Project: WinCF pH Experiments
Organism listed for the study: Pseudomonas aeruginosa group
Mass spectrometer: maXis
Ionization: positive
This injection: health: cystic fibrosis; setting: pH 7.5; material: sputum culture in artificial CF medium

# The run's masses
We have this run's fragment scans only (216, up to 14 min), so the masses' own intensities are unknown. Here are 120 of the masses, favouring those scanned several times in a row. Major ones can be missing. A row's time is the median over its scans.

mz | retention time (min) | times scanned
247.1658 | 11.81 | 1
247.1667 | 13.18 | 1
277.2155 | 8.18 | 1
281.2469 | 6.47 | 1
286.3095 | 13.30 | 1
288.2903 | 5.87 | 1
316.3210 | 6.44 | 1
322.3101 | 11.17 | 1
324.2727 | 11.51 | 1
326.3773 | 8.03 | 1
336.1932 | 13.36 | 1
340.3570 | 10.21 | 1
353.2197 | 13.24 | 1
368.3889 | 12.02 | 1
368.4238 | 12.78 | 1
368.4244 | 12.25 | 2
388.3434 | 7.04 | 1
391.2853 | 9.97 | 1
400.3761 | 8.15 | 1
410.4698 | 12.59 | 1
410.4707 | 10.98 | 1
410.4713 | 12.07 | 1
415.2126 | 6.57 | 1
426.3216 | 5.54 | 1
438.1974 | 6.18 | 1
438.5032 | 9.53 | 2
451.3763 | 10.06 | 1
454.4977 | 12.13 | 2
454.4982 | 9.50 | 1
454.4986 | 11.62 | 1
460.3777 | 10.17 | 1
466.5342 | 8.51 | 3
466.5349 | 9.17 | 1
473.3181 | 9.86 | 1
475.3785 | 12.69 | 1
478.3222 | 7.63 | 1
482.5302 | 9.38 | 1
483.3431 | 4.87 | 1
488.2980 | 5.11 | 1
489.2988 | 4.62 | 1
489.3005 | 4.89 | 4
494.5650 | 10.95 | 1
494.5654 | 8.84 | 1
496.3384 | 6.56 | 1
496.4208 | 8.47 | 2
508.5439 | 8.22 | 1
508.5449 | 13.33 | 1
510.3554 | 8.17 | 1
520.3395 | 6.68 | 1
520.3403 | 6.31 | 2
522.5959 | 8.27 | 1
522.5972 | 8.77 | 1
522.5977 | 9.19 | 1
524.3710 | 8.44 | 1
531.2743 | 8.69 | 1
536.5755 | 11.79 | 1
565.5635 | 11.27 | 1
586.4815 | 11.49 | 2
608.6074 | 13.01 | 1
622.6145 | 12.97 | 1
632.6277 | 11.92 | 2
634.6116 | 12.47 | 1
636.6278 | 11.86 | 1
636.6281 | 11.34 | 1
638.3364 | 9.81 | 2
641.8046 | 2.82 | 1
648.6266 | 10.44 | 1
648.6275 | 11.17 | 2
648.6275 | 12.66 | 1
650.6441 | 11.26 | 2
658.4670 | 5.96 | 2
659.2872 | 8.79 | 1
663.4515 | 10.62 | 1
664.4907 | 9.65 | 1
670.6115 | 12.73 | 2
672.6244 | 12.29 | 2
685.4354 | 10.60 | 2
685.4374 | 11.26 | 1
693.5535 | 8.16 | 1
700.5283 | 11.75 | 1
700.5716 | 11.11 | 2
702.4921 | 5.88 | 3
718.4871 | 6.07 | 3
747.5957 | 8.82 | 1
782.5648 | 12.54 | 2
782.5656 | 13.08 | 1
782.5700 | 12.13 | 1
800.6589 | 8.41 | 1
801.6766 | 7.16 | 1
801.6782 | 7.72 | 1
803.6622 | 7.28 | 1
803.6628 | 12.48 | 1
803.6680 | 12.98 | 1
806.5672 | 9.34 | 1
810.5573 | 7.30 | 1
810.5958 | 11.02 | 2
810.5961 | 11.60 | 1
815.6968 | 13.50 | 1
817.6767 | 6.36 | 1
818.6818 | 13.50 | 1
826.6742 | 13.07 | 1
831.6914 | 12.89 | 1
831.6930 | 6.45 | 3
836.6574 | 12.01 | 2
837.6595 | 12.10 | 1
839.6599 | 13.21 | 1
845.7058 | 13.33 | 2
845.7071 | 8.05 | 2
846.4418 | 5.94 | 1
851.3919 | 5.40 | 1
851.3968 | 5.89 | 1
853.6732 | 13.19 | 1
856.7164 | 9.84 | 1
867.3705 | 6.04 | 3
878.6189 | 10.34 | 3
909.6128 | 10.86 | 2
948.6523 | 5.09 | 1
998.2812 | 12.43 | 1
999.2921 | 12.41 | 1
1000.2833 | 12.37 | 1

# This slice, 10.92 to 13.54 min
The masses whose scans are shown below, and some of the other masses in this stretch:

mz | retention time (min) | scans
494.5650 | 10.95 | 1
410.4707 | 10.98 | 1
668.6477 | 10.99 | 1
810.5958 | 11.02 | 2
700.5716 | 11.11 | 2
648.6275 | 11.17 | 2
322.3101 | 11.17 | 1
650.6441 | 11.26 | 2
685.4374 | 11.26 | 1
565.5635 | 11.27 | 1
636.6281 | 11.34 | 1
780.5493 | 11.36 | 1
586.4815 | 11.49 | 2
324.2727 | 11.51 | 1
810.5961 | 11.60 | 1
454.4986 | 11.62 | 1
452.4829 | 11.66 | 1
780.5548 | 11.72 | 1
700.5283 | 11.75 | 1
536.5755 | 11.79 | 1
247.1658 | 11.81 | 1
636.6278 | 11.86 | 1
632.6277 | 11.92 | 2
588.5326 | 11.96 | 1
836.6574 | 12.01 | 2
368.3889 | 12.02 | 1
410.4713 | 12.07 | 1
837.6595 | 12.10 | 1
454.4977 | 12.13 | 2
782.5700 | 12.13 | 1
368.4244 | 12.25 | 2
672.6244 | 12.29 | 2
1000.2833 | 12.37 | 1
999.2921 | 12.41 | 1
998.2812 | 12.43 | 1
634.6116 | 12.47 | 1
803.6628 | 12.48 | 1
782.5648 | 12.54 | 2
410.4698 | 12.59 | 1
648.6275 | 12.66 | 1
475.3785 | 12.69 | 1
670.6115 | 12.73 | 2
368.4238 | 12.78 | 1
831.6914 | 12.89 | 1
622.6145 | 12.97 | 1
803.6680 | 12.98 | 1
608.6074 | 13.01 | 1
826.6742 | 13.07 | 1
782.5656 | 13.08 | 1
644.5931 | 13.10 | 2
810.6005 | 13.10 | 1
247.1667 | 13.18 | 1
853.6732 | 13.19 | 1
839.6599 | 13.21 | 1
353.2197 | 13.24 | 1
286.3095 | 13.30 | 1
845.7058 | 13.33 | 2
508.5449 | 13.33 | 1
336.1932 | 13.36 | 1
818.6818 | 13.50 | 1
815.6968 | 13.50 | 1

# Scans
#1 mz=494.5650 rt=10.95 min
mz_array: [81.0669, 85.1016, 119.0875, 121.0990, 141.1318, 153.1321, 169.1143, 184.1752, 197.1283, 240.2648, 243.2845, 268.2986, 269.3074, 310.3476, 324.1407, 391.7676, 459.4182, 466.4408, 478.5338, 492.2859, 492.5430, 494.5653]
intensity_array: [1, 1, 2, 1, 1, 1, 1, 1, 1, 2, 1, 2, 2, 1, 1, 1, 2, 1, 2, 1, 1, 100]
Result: Tentative composition C34H72N+.

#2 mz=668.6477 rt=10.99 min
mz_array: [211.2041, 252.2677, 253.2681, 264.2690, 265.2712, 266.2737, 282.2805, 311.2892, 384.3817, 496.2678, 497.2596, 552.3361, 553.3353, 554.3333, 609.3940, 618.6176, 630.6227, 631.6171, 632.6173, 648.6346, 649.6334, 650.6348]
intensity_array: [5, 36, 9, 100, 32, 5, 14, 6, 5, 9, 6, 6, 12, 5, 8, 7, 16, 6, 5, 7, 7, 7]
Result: Tentatively the lipid Cer 42:1;O3 (C42H83NO4, [M+H]+). What was isolated is the M+2 isotope of that ion.

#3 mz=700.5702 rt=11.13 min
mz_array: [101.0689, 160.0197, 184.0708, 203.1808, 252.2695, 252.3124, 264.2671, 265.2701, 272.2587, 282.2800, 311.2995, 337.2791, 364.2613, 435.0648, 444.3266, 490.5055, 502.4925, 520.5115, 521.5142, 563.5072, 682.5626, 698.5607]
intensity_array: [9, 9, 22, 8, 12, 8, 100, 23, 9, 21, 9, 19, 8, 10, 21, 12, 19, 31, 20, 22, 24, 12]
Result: [M+H]+ of HexCer 18:1;O2/16:0, C40H77NO8 (rule-based lipid annotation).
Annotated peaks: m/z 252.2695 C17H34N+; m/z 264.2671 C18H34N+; m/z 272.2587 C16H34NO2+; m/z 282.2800 C18H36NO+; m/z 364.2613 C25H34NO+; m/z 520.5115 C34H66NO2+ loss of C6H12O6; m/z 563.5072 C39H65NO+•; m/z 682.5626 C40H76NO7+ loss of H2O

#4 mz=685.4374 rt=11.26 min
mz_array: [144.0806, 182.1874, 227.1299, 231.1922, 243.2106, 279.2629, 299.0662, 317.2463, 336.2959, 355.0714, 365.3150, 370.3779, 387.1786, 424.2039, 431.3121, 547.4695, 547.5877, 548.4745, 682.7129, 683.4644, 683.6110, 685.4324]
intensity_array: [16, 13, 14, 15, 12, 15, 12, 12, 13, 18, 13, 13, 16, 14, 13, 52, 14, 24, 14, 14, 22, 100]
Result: Tentative composition C42H63NaO4P+. Another ion of the same compound would help confirm this. Some main peaks are unassigned, so the spectrum may be mixed.

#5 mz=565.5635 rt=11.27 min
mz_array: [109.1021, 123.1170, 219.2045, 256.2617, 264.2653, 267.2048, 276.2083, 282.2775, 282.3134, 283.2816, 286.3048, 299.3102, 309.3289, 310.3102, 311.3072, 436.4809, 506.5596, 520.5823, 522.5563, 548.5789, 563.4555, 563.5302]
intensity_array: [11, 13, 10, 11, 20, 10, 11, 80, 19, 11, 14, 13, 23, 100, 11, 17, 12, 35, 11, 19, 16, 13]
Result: Tentative composition C36H73N2O2+. This scan alone may not settle the call.
Annotated peaks: m/z 109.1021 C8H13+; m/z 123.1170 C9H15+; m/z 256.2617 C16H34NO+; m/z 282.2775 C18H36NO+; m/z 282.3134 C19H40N+; m/z 310.3102 C20H40NO+; m/z 311.3072 C19H39N2O+

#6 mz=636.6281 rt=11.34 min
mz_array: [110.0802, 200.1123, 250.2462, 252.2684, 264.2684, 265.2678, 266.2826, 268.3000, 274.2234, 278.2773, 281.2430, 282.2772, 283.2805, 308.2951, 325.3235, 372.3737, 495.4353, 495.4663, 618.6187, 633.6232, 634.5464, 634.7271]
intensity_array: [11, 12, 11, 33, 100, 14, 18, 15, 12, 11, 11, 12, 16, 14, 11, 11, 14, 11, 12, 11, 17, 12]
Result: Lipid: Cer 18:1;O2/23:0 (C41H81NO3, [M+H]+).
Annotated peaks: m/z 252.2684 C17H34N+; m/z 264.2684 C18H34N+; m/z 266.2826 C18H36N+; m/z 268.3000 C18H38N+; m/z 282.2772 C18H36NO+; m/z 308.2951 C20H38NO+; m/z 618.6187 C41H80NO2+ loss of H2O

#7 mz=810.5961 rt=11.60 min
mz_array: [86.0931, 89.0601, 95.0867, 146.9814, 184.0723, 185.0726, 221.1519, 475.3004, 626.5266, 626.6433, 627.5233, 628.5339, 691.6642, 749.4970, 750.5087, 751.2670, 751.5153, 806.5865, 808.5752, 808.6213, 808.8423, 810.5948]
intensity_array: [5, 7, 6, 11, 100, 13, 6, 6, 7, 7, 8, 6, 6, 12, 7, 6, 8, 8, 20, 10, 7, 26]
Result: Likely formula C46H84NO8P ([M+H]+, ion C46H85NO8P+).
Annotated peaks: m/z 221.1519 C14H21O2+; m/z 810.5948 C46H85NO8P+ (precursor)

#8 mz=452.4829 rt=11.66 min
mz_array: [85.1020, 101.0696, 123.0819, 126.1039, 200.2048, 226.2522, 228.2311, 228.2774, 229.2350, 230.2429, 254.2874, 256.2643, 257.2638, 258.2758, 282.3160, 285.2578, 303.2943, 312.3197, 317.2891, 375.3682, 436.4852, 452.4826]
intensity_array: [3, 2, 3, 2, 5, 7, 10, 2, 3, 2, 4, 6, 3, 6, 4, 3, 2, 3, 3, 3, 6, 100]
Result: Tentative composition C30H62NO+.

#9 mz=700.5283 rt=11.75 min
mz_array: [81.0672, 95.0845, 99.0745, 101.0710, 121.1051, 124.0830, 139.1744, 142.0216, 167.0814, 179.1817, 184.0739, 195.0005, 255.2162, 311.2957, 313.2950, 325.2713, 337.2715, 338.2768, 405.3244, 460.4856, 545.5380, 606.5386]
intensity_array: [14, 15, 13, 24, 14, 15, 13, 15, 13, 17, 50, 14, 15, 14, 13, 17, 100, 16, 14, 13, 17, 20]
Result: Tentative composition C39H75NO7P+.

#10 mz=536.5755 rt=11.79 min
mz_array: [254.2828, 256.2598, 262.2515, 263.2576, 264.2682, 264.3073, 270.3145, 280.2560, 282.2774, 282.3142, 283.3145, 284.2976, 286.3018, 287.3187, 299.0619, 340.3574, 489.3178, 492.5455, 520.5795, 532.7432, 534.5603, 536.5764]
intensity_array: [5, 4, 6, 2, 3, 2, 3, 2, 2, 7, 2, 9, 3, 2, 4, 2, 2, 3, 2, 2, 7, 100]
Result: Tentative composition C36H74NO+. This scan alone may not settle the call.

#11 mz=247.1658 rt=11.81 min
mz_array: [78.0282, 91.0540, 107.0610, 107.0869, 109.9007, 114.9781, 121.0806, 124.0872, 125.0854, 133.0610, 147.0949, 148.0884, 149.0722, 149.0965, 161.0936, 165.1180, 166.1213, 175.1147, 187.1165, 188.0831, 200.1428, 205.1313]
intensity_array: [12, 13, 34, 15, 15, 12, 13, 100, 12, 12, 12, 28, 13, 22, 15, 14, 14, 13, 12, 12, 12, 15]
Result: The ion at 124.0872 would be the monomer if this is a proton-bound dimer. Candidate ion formulas, none certain: C11H23N2O4+ 0.17.

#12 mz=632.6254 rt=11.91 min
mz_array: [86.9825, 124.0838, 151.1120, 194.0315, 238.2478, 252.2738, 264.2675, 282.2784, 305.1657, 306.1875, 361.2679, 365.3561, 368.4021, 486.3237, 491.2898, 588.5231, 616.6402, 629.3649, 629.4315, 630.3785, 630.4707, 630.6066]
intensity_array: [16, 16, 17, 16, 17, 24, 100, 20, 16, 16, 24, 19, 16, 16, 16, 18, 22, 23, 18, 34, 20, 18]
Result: Low-mass fragments fit 151.1120 C10H15O+.

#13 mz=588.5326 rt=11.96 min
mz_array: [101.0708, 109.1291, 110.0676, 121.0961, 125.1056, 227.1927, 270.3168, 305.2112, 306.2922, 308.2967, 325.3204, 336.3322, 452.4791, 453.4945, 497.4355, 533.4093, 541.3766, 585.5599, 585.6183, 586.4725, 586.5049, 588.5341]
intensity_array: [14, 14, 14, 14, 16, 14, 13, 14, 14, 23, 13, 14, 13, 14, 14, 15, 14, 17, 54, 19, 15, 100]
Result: The ion is C36H71NNaO3+. Another ion of the same compound would help confirm this. Some main peaks are unassigned, so the spectrum may be mixed.

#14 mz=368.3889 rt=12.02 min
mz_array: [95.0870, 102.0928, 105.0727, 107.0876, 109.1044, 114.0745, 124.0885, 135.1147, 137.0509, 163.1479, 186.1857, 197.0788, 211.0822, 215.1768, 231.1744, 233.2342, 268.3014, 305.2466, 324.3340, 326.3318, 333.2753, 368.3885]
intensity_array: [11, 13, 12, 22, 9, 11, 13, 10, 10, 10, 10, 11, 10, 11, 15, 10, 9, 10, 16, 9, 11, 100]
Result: Tentative composition C24H50NO+. This scan alone may not settle the call.

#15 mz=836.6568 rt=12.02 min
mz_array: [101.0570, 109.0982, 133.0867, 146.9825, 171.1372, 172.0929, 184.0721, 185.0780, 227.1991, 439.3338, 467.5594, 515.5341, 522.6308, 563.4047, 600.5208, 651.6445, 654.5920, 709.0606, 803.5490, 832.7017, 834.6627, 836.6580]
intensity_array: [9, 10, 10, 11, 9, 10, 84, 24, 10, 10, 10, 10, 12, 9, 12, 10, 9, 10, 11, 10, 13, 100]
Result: Tentative composition C49H91NO7P+.
Annotated peaks: m/z 171.1372 C10H19O2+; m/z 227.1991 C14H27O2+; m/z 563.4047 C30H60O7P+; m/z 651.6445 C46H83O+ loss of C3H8NO6P; m/z 836.6580 C49H91NO7P+ (precursor)

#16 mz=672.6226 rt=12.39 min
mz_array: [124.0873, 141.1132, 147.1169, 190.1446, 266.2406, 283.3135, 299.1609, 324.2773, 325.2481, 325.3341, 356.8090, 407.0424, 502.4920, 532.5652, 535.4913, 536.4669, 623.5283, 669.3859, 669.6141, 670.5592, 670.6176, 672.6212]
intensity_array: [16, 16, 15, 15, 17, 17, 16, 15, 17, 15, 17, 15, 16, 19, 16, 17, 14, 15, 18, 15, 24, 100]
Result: Tentative composition C42H83NNaO3+. Another ion of the same compound would help confirm this.

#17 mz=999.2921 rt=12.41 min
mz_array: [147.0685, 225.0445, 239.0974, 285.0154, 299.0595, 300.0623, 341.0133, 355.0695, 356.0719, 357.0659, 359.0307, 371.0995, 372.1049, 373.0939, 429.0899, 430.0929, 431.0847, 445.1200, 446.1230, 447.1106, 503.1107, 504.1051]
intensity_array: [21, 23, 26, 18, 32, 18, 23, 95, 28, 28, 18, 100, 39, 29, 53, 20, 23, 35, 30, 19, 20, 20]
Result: Reads as siloxane background ion.

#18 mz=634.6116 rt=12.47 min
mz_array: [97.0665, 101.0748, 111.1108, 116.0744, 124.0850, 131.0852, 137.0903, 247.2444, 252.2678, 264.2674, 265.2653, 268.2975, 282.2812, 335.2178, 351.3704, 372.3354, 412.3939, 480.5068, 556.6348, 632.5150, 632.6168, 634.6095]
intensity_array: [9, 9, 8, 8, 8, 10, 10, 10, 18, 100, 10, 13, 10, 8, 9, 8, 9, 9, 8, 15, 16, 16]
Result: Fragments are those of a ceramide. Mass fits Cer 18:1;O2/23:1, C41H79NO3, as [M+H]+.
Annotated peaks: m/z 131.0852 C10H11+; m/z 252.2678 C17H34N+; m/z 264.2674 C18H34N+; m/z 634.6095 C41H80NO3+ (precursor)

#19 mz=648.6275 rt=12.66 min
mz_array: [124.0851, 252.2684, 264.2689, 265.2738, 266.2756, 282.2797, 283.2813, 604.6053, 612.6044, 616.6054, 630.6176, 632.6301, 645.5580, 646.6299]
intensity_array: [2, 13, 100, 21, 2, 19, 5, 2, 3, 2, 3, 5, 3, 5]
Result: The fragments point to ceramide: Cer 18:1;O2/24:1, C42H81NO3, [M+H]+.
Annotated peaks: m/z 252.2684 C17H34N+; m/z 264.2689 C18H34N+; m/z 282.2797 C18H36NO+

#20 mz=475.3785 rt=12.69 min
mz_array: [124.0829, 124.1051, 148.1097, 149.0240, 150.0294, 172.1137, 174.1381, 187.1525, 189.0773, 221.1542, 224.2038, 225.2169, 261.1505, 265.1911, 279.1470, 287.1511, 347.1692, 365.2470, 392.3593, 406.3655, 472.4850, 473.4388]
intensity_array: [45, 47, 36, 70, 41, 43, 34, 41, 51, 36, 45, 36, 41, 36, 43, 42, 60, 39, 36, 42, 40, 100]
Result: Tentative composition C30H51O4+. Some main peaks are unassigned, so the spectrum may be mixed.

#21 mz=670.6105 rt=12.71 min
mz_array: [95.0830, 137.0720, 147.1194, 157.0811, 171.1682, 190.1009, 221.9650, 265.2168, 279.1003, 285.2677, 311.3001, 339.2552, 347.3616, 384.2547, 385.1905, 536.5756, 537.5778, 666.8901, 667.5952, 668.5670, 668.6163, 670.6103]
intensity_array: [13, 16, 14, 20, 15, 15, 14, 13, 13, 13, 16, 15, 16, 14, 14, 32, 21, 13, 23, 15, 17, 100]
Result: Elutes with scan 19, and together they fit one molecule, C42H81NO3, as [M+H]+ there and [M+Na]+ here. That would make the ion C42H81NNaO3+.

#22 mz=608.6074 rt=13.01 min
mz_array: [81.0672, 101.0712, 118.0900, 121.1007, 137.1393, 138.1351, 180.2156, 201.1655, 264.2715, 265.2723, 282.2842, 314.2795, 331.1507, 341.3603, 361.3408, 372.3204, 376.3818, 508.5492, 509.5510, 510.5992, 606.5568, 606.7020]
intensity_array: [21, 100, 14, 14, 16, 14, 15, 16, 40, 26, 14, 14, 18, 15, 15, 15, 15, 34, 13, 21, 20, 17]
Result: Low-mass fragments fit 121.1007 C9H13+, 101.0712 C4H9N2O+.

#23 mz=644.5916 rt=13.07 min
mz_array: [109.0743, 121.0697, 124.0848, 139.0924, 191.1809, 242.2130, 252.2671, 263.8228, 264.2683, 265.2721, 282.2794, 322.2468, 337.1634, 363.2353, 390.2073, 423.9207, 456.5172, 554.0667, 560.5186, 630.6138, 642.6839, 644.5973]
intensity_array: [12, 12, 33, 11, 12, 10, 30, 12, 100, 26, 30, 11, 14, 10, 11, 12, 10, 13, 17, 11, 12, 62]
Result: Tentatively the lipid Cer 40:1;O2 (C40H79NO3, [M+Na]+). Another ion of the same compound would help confirm this.
Annotated peaks: m/z 252.2671 C17H34N+; m/z 264.2683 C18H34N+; m/z 282.2794 C18H36NO+; m/z 644.5973 C40H79NNaO3+ (precursor)

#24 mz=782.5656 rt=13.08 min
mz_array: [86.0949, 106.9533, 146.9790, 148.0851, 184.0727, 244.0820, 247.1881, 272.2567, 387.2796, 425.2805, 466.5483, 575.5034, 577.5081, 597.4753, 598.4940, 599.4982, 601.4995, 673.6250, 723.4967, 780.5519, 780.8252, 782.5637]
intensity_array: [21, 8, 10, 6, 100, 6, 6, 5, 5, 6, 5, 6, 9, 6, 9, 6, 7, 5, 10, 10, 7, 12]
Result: Tentative composition C42H82NNaO8P+.
Annotated peaks: m/z 106.9533 CO4P+; m/z 272.2567 C16H34NO2+; m/z 723.4967 C39H73NaO8P+ loss of C3H9N; m/z 782.5637 C42H82NNaO8P+ (precursor)

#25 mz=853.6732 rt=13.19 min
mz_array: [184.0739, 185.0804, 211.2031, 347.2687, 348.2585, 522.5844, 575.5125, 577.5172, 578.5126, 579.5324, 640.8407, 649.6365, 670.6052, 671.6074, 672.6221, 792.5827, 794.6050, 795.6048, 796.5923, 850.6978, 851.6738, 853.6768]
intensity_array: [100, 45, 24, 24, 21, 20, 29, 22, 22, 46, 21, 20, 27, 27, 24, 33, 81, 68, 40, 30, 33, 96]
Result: Tentative composition C49H94N2O7P+. This scan alone may not settle the call.
Annotated peaks: m/z 185.0804 C9H13O4+; m/z 578.5126 C36H68NO4+; m/z 579.5324 C37H71O4+; m/z 794.6050 C46H85NO7P+ loss of C3H9N; m/z 795.6048 C45H84N2O7P+ loss of C4H10

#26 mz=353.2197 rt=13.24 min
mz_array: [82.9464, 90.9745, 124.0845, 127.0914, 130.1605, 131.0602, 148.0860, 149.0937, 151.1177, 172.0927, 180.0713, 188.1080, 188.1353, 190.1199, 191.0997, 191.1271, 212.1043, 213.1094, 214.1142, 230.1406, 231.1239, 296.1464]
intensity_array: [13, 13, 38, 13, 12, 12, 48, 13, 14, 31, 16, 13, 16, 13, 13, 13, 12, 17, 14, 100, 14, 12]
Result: Low-mass fragments fit 148.0860 C8H10N3+, 131.0602 C8H7N2+.

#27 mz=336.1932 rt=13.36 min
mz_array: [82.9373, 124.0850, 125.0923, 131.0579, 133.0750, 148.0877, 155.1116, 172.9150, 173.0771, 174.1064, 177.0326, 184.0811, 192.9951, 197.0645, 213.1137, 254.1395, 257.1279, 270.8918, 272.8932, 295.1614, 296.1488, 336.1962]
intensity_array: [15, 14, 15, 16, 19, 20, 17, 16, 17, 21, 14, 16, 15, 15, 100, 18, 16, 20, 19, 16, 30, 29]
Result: Tentative composition C18H22N7+. Some main peaks are unassigned, so the spectrum may be mixed.

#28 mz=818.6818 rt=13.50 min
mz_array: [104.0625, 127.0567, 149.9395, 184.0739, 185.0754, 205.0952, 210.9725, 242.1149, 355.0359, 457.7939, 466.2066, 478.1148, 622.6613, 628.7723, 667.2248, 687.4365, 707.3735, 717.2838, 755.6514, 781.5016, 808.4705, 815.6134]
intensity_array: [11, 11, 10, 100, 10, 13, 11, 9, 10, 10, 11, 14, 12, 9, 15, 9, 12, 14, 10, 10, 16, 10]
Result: Tentative composition C46H94N2O7P+. What was isolated is the M+1 isotope of that ion.

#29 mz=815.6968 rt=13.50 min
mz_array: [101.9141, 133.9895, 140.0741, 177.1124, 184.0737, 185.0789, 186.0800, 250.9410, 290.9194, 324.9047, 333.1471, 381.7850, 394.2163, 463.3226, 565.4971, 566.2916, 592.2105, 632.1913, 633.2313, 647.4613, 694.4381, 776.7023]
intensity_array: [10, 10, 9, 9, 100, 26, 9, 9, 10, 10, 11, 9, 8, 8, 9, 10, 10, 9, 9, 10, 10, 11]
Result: Lipid: SM 42:1;O2 (C47H95N2O6P, [M+H]+).
Annotated peaks: m/z 565.4971 C32H70O5P+

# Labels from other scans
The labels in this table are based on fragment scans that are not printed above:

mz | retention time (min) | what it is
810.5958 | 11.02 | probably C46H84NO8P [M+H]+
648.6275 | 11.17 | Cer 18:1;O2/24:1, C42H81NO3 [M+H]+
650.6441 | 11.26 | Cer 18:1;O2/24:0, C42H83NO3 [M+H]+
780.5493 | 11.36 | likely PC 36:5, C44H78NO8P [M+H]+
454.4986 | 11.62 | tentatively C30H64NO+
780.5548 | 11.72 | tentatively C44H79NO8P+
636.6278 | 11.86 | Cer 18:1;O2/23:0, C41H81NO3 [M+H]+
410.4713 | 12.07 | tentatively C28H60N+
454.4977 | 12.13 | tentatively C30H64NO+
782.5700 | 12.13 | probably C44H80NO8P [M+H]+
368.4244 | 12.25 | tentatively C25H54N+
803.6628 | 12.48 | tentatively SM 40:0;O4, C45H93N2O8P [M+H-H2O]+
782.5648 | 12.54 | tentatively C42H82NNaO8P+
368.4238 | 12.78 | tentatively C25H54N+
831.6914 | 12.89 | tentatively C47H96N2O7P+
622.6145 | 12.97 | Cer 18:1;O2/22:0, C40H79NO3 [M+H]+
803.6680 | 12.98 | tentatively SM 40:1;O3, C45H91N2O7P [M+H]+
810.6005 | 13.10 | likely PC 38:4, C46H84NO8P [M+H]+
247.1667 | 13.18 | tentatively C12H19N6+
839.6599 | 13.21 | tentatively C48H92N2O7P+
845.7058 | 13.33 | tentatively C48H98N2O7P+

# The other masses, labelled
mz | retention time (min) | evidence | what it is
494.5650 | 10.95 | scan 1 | tentatively C34H72N+
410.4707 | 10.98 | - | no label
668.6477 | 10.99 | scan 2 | perhaps an isotope peak of C42H84NO4+
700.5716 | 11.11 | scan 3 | HexCer 18:1;O2/16:0, C40H77NO8 [M+H]+
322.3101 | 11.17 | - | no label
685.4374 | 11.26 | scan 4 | tentatively C42H63NaO4P+ (the spectrum may be mixed)
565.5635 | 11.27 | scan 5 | tentatively C36H73N2O2+
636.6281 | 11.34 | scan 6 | Cer 18:1;O2/23:0, C41H81NO3 [M+H]+
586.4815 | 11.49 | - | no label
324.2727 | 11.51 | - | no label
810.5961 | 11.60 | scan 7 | probably C46H84NO8P [M+H]+
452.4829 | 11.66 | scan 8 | tentatively C30H62NO+
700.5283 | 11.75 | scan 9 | tentatively C39H75NO7P+
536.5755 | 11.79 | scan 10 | tentatively C36H74NO+
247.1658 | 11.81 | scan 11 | no label
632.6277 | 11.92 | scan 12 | no label
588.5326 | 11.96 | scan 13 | probably C36H71NNaO3+ (the spectrum may be mixed)
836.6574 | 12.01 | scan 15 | tentatively C49H91NO7P+
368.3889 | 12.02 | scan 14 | tentatively C24H50NO+
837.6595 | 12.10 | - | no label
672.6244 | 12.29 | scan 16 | tentatively C42H83NNaO3+
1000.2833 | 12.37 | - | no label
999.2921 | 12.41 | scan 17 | probably a siloxane background ion
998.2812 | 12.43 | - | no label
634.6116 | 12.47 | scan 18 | Cer 18:1;O2/23:1, C41H79NO3 [M+H]+
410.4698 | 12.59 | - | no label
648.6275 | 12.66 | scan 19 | Cer 18:1;O2/24:1, C42H81NO3 [M+H]+
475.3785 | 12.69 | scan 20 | tentatively C30H51O4+ (the spectrum may be mixed)
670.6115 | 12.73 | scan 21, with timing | probably [M+Na]+ of the molecule that gives 648.6275 (Cer 18:1;O2/24:1)
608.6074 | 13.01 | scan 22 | no label
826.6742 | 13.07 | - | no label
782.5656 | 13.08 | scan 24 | tentatively C42H82NNaO8P+
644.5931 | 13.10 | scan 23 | tentatively Cer 40:1;O2, C40H79NO3 [M+Na]+
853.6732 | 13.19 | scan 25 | tentatively C49H94N2O7P+
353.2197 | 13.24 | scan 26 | no label
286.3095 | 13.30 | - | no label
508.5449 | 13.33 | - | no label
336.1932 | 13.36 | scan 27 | tentatively C18H22N7+ (the spectrum may be mixed)
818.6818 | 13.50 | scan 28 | perhaps an isotope peak of C46H94N2O7P+
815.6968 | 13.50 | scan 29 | SM 42:1;O2, C47H95N2O6P [M+H]+

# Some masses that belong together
- At 12.66 min, 2 masses probably come from one molecule, Cer 18:1;O2/24:1 (C42H81NO3): 648.6275 [M+H]+ and 670.6115 [M+Na]+.